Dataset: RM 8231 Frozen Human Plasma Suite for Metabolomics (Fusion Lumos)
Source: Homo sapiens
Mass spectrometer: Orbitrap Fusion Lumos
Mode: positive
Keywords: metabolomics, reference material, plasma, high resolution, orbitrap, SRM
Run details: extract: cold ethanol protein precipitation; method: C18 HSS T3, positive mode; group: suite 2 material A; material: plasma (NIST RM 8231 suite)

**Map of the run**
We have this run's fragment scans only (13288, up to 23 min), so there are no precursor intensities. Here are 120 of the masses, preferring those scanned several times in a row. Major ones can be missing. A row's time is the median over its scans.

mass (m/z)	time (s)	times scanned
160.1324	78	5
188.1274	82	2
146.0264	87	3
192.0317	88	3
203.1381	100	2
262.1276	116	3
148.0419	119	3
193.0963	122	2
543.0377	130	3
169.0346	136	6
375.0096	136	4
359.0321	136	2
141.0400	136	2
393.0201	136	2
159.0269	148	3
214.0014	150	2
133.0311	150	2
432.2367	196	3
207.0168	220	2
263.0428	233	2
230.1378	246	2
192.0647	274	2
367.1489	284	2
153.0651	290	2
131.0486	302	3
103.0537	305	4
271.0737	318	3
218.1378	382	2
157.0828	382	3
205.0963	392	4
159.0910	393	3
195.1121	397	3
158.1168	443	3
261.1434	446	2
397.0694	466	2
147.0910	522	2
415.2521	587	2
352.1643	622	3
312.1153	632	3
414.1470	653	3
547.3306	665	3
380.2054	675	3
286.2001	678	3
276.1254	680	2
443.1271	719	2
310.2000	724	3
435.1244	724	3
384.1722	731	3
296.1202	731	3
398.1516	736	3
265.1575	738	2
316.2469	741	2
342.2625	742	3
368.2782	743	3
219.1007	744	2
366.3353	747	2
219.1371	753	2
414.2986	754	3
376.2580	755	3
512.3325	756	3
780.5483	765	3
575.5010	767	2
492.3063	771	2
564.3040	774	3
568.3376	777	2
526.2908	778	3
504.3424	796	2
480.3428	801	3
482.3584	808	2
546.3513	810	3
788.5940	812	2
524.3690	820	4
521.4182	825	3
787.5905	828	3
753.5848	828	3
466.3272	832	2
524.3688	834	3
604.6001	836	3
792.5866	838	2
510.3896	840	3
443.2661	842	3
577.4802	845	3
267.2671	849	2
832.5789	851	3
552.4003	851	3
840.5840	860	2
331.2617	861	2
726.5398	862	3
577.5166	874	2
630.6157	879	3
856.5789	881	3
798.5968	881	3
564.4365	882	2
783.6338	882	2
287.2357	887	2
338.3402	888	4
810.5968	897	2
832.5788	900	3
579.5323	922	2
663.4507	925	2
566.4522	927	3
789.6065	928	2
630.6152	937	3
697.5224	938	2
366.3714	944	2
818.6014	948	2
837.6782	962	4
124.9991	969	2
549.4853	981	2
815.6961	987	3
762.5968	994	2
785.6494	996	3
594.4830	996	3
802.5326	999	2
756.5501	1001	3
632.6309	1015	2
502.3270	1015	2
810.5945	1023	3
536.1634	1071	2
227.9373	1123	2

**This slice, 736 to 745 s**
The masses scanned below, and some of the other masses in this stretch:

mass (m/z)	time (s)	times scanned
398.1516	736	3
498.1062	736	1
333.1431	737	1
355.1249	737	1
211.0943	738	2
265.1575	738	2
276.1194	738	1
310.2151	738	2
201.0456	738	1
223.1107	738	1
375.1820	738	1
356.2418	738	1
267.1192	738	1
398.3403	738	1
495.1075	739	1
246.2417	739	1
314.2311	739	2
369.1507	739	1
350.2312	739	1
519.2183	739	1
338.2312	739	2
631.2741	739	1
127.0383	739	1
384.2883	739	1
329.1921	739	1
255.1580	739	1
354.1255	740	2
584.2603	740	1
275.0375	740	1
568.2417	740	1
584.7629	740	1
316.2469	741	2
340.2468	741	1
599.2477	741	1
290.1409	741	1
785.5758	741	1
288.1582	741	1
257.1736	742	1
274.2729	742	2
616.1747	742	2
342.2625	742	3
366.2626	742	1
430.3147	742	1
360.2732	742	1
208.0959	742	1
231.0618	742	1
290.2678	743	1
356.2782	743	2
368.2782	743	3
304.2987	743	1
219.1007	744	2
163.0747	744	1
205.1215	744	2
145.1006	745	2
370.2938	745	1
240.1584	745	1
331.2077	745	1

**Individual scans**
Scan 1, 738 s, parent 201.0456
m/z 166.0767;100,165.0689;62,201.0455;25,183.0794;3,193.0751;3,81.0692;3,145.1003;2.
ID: Ion formula C13H10Cl+; adduct and structure open. Likely class: Benzene and substituted derivatives.
Peaks:
201.0455 = C13H10Cl+ precursor
166.0767 = C13H10+•
165.0689 = C13H9+ loss of HCl

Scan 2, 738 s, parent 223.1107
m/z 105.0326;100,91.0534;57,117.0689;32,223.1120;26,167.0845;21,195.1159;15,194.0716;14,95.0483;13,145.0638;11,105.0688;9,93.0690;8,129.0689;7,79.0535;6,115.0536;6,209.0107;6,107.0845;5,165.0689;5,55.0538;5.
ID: Ion formula C16H15O+; adduct and structure open.
Peaks:
223.1120 = C16H15O+ precursor
195.1159 = C15H15+ loss of CO
194.0716 = C14H10O+•
167.0845 = C13H11+ loss of C3H4O
165.0689 = C13H9+ loss of C3H6O
145.0638 = C10H9O+ loss of C6H6
129.0689 = C10H9+ loss of C6H6O
117.0689 = C9H9+ loss of C7H6O
115.0536 = C9H7+ loss of C7H8O
107.0845 = C8H11+ loss of C8H4O
105.0688 = C8H9+ loss of C8H6O
105.0326 = C7H5O+ loss of C9H10
95.0483 = C6H7O+ loss of C10H8
93.0690 = C7H9+ loss of C9H6O
91.0534 = C7H7+ loss of C9H8O
79.0535 = C6H7+ loss of C10H8O
55.0538 = C4H7+ loss of C12H8O

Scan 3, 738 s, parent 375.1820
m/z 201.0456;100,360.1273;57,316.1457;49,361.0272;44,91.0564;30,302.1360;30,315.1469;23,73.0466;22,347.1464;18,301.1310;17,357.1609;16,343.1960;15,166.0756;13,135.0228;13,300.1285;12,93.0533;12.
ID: [M+H]+ of C21H27ClN2O2, probably Hydroxyzine, OCCOCCN1CCN(C(c2ccccc2)c2ccc(Cl)cc2)CC1.

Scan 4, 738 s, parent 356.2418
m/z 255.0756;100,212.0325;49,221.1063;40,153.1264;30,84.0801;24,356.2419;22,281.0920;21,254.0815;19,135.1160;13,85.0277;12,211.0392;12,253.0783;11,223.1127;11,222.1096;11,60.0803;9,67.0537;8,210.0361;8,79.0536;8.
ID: Ion formula C19H34NO5+; adduct and structure open. A better scan would help confirm this. Much of the strong signal is not assigned to this ion.

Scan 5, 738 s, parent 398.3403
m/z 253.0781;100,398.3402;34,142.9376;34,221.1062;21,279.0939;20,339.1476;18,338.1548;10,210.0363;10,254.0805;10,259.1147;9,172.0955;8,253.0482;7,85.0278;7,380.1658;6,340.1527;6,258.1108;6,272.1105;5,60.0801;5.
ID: Low-mass fragments fit 172.0955 C8H14NO3+, 85.0278 C4H5O2+. Formula: undetermined. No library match.

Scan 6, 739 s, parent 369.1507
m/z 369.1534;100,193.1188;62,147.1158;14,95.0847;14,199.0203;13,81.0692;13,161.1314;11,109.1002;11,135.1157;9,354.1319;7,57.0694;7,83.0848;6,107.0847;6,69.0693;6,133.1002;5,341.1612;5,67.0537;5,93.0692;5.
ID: Precursor loses C6H8O6 to 193.1188. Low-mass fragments fit 161.1314 C12H17+, 147.1158 C11H15+, 135.1157 C10H15+, 133.1002 C10H13+, 109.1002 C8H13+, 107.0847 C8H11+, 95.0847 C7H11+, 93.0692 C7H9+, 83.0848 C6H11+, 81.0692 C6H9+, 69.0693 C5H9+, 67.0537 C5H7+, 57.0694 C4H9+. Formula candidates: C16H26NaO8+, score 0.24. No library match.

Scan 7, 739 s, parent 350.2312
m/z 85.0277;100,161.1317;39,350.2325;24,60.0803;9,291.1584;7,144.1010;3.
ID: Ion formula C20H32NO4+; adduct and structure open. Likely class: Fatty Acyls.
Peaks:
350.2325 = C20H32NO4+ precursor
161.1317 = C12H17+ loss of C8H15NO4
85.0277 = C4H5O2+
60.0803 = C3H10N+

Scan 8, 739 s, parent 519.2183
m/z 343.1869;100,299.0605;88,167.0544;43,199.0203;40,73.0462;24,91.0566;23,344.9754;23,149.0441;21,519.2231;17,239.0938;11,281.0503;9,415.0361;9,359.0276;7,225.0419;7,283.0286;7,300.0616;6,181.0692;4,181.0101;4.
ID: Reads as siloxane background ion.

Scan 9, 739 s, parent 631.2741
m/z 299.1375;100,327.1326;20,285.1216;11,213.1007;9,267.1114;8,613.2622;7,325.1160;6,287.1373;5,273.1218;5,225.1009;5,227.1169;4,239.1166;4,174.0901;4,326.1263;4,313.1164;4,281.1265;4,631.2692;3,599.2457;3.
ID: C34H39N4O8+; most likely C34H38N4O8 as [M+H]+. No structure assigned. Likely class: Tetrapyrroles and derivatives.
Peaks:
631.2692 = C34H39N4O8+ precursor
613.2622 = C34H37N4O7+ loss of H2O
327.1326 = C18H19N2O4+
325.1160 = C18H17N2O4+
299.1375 = C17H19N2O3+
287.1373 = C16H19N2O3+
285.1216 = C16H17N2O3+
273.1218 = C15H17N2O3+
267.1114 = C16H15N2O2+
239.1166 = C15H15N2O+
227.1169 = C14H15N2O+
225.1009 = C14H13N2O+
213.1007 = C13H13N2O+

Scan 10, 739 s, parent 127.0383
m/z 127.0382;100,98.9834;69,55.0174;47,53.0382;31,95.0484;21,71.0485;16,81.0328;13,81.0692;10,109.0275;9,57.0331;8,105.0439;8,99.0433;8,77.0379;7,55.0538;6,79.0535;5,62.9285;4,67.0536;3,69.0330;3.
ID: Ion formula C6H7O3+; adduct and structure open.
Peaks:
127.0382 = C6H7O3+ precursor
109.0275 = C6H5O2+ loss of H2O
99.0433 = C5H7O2+ loss of CO
81.0328 = C5H5O+ loss of CH2O2
71.0485 = C4H7O+ loss of C2O2
69.0330 = C4H5O+ loss of C2H2O2
57.0331 = C3H5O+ loss of C3H2O2
55.0538 = C4H7+ loss of C2O3
55.0174 = C3H3O+ loss of C3H4O2
53.0382 = C4H5+ loss of C2H2O3

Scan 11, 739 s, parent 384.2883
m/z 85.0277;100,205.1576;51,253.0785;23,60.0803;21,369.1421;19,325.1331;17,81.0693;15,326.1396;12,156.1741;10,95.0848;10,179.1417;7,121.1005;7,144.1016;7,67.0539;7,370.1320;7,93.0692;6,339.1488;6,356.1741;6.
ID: Low-mass fragments fit 156.1741 C10H22N+, 121.1005 C9H13+, 95.0848 C7H11+, 93.0692 C7H9+, 85.0277 C4H5O2+, 81.0693 C6H9+, 67.0539 C5H7+, 60.0803 C3H10N+. Possible markers: 85.0277 (the acylcarnitine marker). Formula candidates: C25H38NO2+, score 0.49. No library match.

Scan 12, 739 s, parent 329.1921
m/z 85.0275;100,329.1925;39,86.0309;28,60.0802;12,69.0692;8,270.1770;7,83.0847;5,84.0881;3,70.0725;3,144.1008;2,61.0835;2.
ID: Low-mass fragments fit 85.0275 C4H5O2+, 83.0847 C6H11+, 69.0692 C5H9+, 60.0802 C3H10N+. Possible markers: 85.0275 (the acylcarnitine marker). Formula: undetermined. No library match.

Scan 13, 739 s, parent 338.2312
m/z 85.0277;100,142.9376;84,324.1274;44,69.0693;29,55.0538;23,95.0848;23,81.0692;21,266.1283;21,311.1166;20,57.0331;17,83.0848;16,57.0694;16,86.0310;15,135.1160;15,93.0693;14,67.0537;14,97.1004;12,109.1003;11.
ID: Tentative composition C19H32NO4+.
Peaks:
135.1160 = C10H15+
109.1003 = C8H13+
97.1004 = C7H13+
95.0848 = C7H11+
93.0693 = C7H9+
85.0277 = C4H5O2+
83.0848 = C6H11+
81.0692 = C6H9+
69.0693 = C5H9+
67.0537 = C5H7+
57.0694 = C4H9+
57.0331 = C3H5O+
55.0538 = C4H7+

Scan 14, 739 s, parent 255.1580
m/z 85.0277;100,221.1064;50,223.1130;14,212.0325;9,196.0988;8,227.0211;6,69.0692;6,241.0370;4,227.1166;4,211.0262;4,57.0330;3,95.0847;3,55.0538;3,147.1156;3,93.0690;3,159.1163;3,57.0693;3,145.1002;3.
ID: C14H23O4+; most likely C14H22O4 as [M+H]+. No structure assigned. Another ion of the same compound would help confirm this.
Peaks:
85.0277 = C4H5O2+ loss of C10H18O2
69.0692 = C5H9+ loss of C9H14O4

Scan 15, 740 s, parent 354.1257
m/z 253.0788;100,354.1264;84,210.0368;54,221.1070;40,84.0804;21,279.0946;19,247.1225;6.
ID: Formula candidates: C16H21FN3O3S+, score 0.71. Top candidate: [M+H]+ of C16H20FN3O3S. Under C16H21FN3O3S+: peaks explained: 279.0946 C14H16FN2OS+, 253.0788 C12H14FN2OS+, 247.1225 C14H16FN2O+, 221.1070 C12H14FN2O+, 210.0368 C10H9FNOS+, 84.0804 C5H10N+. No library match.

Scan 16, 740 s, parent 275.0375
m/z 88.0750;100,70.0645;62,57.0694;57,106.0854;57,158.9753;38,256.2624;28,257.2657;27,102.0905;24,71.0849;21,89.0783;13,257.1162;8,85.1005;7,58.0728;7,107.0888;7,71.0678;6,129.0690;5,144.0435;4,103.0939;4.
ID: Low-mass fragments fit 71.0849 C5H11+, 70.0645 C4H8N+, 57.0694 C4H9+. Possible markers: 70.0645 (proline immonium). Formula candidates: C10H16BrN2O2+, score 0.28. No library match.

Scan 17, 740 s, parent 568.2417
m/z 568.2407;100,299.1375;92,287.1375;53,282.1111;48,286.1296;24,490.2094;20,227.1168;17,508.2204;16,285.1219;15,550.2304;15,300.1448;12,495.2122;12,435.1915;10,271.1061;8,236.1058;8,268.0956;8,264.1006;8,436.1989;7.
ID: C33H34N3O6+; most likely C33H33N3O6 as [M+H]+. No structure assigned. Likely class: Tetrapyrroles and derivatives.
Peaks:
568.2407 = C33H34N3O6+ precursor
550.2304 = C33H32N3O5+ loss of H2O
508.2204 = C31H30N3O4+ loss of C2H4O2
495.2122 = C32H31O5+ loss of CH3N3O
490.2094 = C31H28N3O3+ loss of C2H6O3
436.1989 = C28H26N3O2+ loss of C5H8O4
435.1915 = C30H27O3+ loss of C3H7N3O3
300.1448 = C17H20N2O3+•
299.1375 = C17H19N2O3+
287.1375 = C16H19N2O3+
286.1296 = C16H18N2O3+•
285.1219 = C16H17N2O3+
282.1111 = C17H16NO3+
271.1061 = C15H15N2O3+
268.0956 = C16H14NO3+
264.1006 = C17H14NO2+
236.1058 = C16H14NO+
227.1168 = C14H15N2O+

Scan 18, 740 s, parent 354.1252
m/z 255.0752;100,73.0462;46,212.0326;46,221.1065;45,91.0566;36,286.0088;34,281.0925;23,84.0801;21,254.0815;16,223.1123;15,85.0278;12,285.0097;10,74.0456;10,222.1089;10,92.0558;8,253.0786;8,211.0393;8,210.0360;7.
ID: Ion formula C19H20N3O2S+; adduct and structure open. A better scan would help confirm this. Much of the strong signal is not assigned to this ion.

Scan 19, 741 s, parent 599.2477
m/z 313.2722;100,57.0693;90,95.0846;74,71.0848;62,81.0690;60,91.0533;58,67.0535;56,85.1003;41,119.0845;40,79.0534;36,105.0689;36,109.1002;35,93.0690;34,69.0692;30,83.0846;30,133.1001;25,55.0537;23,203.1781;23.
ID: C33H35N4O7+; most likely C33H34N4O7 as [M+H]+. No structure assigned. Likely class: Tetrapyrroles and derivatives. A better scan would help confirm this.
Peaks:
203.1781 = C15H23+
133.1001 = C10H13+
119.0845 = C9H11+
109.1002 = C8H13+
105.0689 = C8H9+
95.0846 = C7H11+
93.0690 = C7H9+
91.0533 = C7H7+
85.1003 = C6H13+
83.0846 = C6H11+
81.0690 = C6H9+
79.0534 = C6H7+
71.0848 = C5H11+
69.0692 = C5H9+
67.0535 = C5H7+
57.0693 = C4H9+
55.0537 = C4H7+

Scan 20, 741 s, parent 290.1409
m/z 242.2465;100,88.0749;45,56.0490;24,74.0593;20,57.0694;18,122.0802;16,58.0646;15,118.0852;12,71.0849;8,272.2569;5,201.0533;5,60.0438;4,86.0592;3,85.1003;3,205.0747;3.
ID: C13H24NO4S+; most likely C13H23NO4S as [M+H]+. No structure assigned. Likely class: Carboxylic acids and derivatives. A better scan would help confirm this.
Peaks:
122.0802 = C4H12NO3+ loss of C9H12OS
118.0852 = C5H12NO2+ loss of C8H12O2S
88.0749 = C4H10NO+
74.0593 = C3H8NO+
71.0849 = C5H11+
58.0646 = C3H8N+
57.0694 = C4H9+
56.0490 = C3H6N+
Structure candidates for C13H23NO4S [M+H]+, most likely first:
COC(=O)CCCCCCCC1NC(C(=O)O)CS1 (in silico) 0.17
other 0.83

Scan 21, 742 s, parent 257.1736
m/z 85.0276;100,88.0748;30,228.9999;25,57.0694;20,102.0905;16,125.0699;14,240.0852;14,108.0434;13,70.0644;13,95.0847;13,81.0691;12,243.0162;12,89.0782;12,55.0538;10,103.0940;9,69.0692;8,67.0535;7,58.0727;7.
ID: Low-mass fragments fit 95.0847 C7H11+, 85.0276 C4H5O2+, 81.0691 C6H9+, 70.0644 C4H8N+, 69.0692 C5H9+, 67.0535 C5H7+, 57.0694 C4H9+, 55.0538 C4H7+. Formula: undetermined. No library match.

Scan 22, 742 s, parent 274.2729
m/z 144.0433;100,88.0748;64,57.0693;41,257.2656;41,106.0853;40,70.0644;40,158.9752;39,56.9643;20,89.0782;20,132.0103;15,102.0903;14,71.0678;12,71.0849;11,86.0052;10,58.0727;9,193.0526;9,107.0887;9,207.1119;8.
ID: Ion formula C16H36NO2+; adduct and structure open.

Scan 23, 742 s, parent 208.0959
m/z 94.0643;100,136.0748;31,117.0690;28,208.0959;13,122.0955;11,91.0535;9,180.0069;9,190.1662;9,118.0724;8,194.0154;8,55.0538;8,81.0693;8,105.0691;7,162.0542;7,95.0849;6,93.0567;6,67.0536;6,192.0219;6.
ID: [M+H]+ of C11H13NO3, probably ethyl 4-acetamidobenzoate, CCOC(=O)c1ccc(NC(C)=O)cc1. Likely class: Benzene and substituted derivatives.
Peaks:
208.0959 = C11H14NO3+ precursor
162.0542 = C9H8NO2+ loss of C2H6O
136.0748 = C8H10NO+ loss of C3H4O2
122.0955 = C8H12N+ loss of C3H2O3
117.0690 = C9H9+ loss of C2H5NO3
105.0691 = C8H9+ loss of C3H5NO3
95.0849 = C7H11+ loss of C4H3NO3
94.0643 = C6H8N+ loss of C5H6O3
91.0535 = C7H7+ loss of C4H7NO3
81.0693 = C6H9+ loss of C5H5NO3
67.0536 = C5H7+ loss of C6H7NO3
55.0538 = C4H7+ loss of C7H7NO3
Structure candidates for C11H13NO3 [M+H]+, most likely first:
ethyl 4-acetamidobenzoate, CCOC(=O)c1ccc(NC(C)=O)cc1 0.74
other 0.26

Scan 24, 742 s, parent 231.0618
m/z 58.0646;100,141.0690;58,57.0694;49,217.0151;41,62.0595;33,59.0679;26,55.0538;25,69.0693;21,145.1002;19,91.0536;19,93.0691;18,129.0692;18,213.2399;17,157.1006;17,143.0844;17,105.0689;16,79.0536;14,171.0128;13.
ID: Tentative composition C11H12NaO4+.
Peaks:
129.0692 = C10H9+ loss of CH3NaO4
105.0689 = C8H9+ loss of C3H3NaO4
93.0691 = C7H9+ loss of C4H3NaO4
91.0536 = C7H7+ loss of C4H5NaO4
79.0536 = C6H7+ loss of C5H5NaO4
69.0693 = C5H9+ loss of C6H3NaO4
57.0694 = C4H9+ loss of C7H3NaO4
55.0538 = C4H7+ loss of C7H5NaO4

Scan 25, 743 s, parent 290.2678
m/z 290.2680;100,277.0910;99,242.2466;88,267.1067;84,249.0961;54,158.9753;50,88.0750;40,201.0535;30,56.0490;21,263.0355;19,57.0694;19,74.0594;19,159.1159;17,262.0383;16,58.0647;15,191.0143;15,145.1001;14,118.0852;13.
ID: Tentative composition C16H36NO3+. Much of the strong signal is not assigned to this ion.

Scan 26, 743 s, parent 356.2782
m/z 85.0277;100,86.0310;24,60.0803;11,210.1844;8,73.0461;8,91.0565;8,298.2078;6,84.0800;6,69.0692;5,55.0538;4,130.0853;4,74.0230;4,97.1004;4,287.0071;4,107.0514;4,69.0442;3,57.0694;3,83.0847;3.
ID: Tentatively the lipid CAR 13:1 (C20H37NO4, [M+H]+).
Peaks:
210.1844 = C13H24NO+ loss of C7H14O3
130.0853 = C6H12NO2+
85.0277 = C4H5O2+
84.0800 = C5H10N+
69.0692 = C5H9+
60.0803 = C3H10N+
55.0538 = C4H7+

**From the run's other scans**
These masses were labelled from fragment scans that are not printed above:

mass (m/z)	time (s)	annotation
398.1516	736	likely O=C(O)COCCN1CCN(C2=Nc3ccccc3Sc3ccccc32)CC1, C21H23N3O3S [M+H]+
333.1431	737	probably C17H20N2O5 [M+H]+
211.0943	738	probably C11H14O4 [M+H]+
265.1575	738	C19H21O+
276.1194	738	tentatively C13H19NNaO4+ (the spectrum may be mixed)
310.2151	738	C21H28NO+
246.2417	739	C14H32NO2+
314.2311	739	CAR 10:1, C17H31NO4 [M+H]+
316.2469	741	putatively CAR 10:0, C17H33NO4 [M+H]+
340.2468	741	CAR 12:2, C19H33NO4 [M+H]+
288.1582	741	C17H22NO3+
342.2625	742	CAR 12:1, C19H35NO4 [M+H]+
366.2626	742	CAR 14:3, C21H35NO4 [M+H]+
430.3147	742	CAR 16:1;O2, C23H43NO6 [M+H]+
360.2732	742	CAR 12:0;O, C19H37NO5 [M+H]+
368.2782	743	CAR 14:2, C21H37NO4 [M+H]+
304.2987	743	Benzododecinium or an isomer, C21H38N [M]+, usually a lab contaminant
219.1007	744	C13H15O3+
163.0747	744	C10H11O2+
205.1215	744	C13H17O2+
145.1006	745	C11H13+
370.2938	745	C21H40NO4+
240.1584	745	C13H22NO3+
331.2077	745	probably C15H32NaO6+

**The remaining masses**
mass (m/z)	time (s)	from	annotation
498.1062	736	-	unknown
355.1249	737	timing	probably [M+Na]+ of the molecule that gives 333.1431 (C17H20N2O5)
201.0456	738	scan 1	C13H10Cl+
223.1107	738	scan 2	C16H15O+
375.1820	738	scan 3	likely Hydroxyzine, C21H27ClN2O2 [M+H]+
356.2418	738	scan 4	probably C19H34NO5+ (the spectrum may be mixed)
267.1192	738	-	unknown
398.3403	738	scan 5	unknown
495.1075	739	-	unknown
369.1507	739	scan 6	unknown
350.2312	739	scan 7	C20H32NO4+
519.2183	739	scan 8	probably a siloxane background ion
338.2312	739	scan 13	tentatively C19H32NO4+
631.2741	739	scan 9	probably C34H38N4O8 [M+H]+
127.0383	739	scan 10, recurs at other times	C6H7O3+ (perhaps background, or a peak's tail)
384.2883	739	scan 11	unknown
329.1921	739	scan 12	unknown
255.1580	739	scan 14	probably C14H22O4 [M+H]+
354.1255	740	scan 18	probably C19H20N3O2S+ (the spectrum may be mixed)
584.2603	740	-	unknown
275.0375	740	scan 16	unknown
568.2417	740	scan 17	probably C33H33N3O6 [M+H]+
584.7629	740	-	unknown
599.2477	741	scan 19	probably C33H34N4O7 [M+H]+
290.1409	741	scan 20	probably C13H23NO4S [M+H]+
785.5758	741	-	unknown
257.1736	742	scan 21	unknown
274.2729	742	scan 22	probably C16H36NO2+
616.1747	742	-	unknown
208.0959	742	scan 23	likely ethyl 4-acetamidobenzoate, C11H13NO3 [M+H]+
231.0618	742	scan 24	tentatively C11H12NaO4+
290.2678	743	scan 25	tentatively C16H36NO3+ (the spectrum may be mixed)
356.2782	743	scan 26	tentatively CAR 13:1, C20H37NO4 [M+H]+

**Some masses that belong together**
- At 737 s, 2 masses probably come from one molecule, C17H20N2O5: 333.1431 [M+H]+ and 355.1249 [M+Na]+.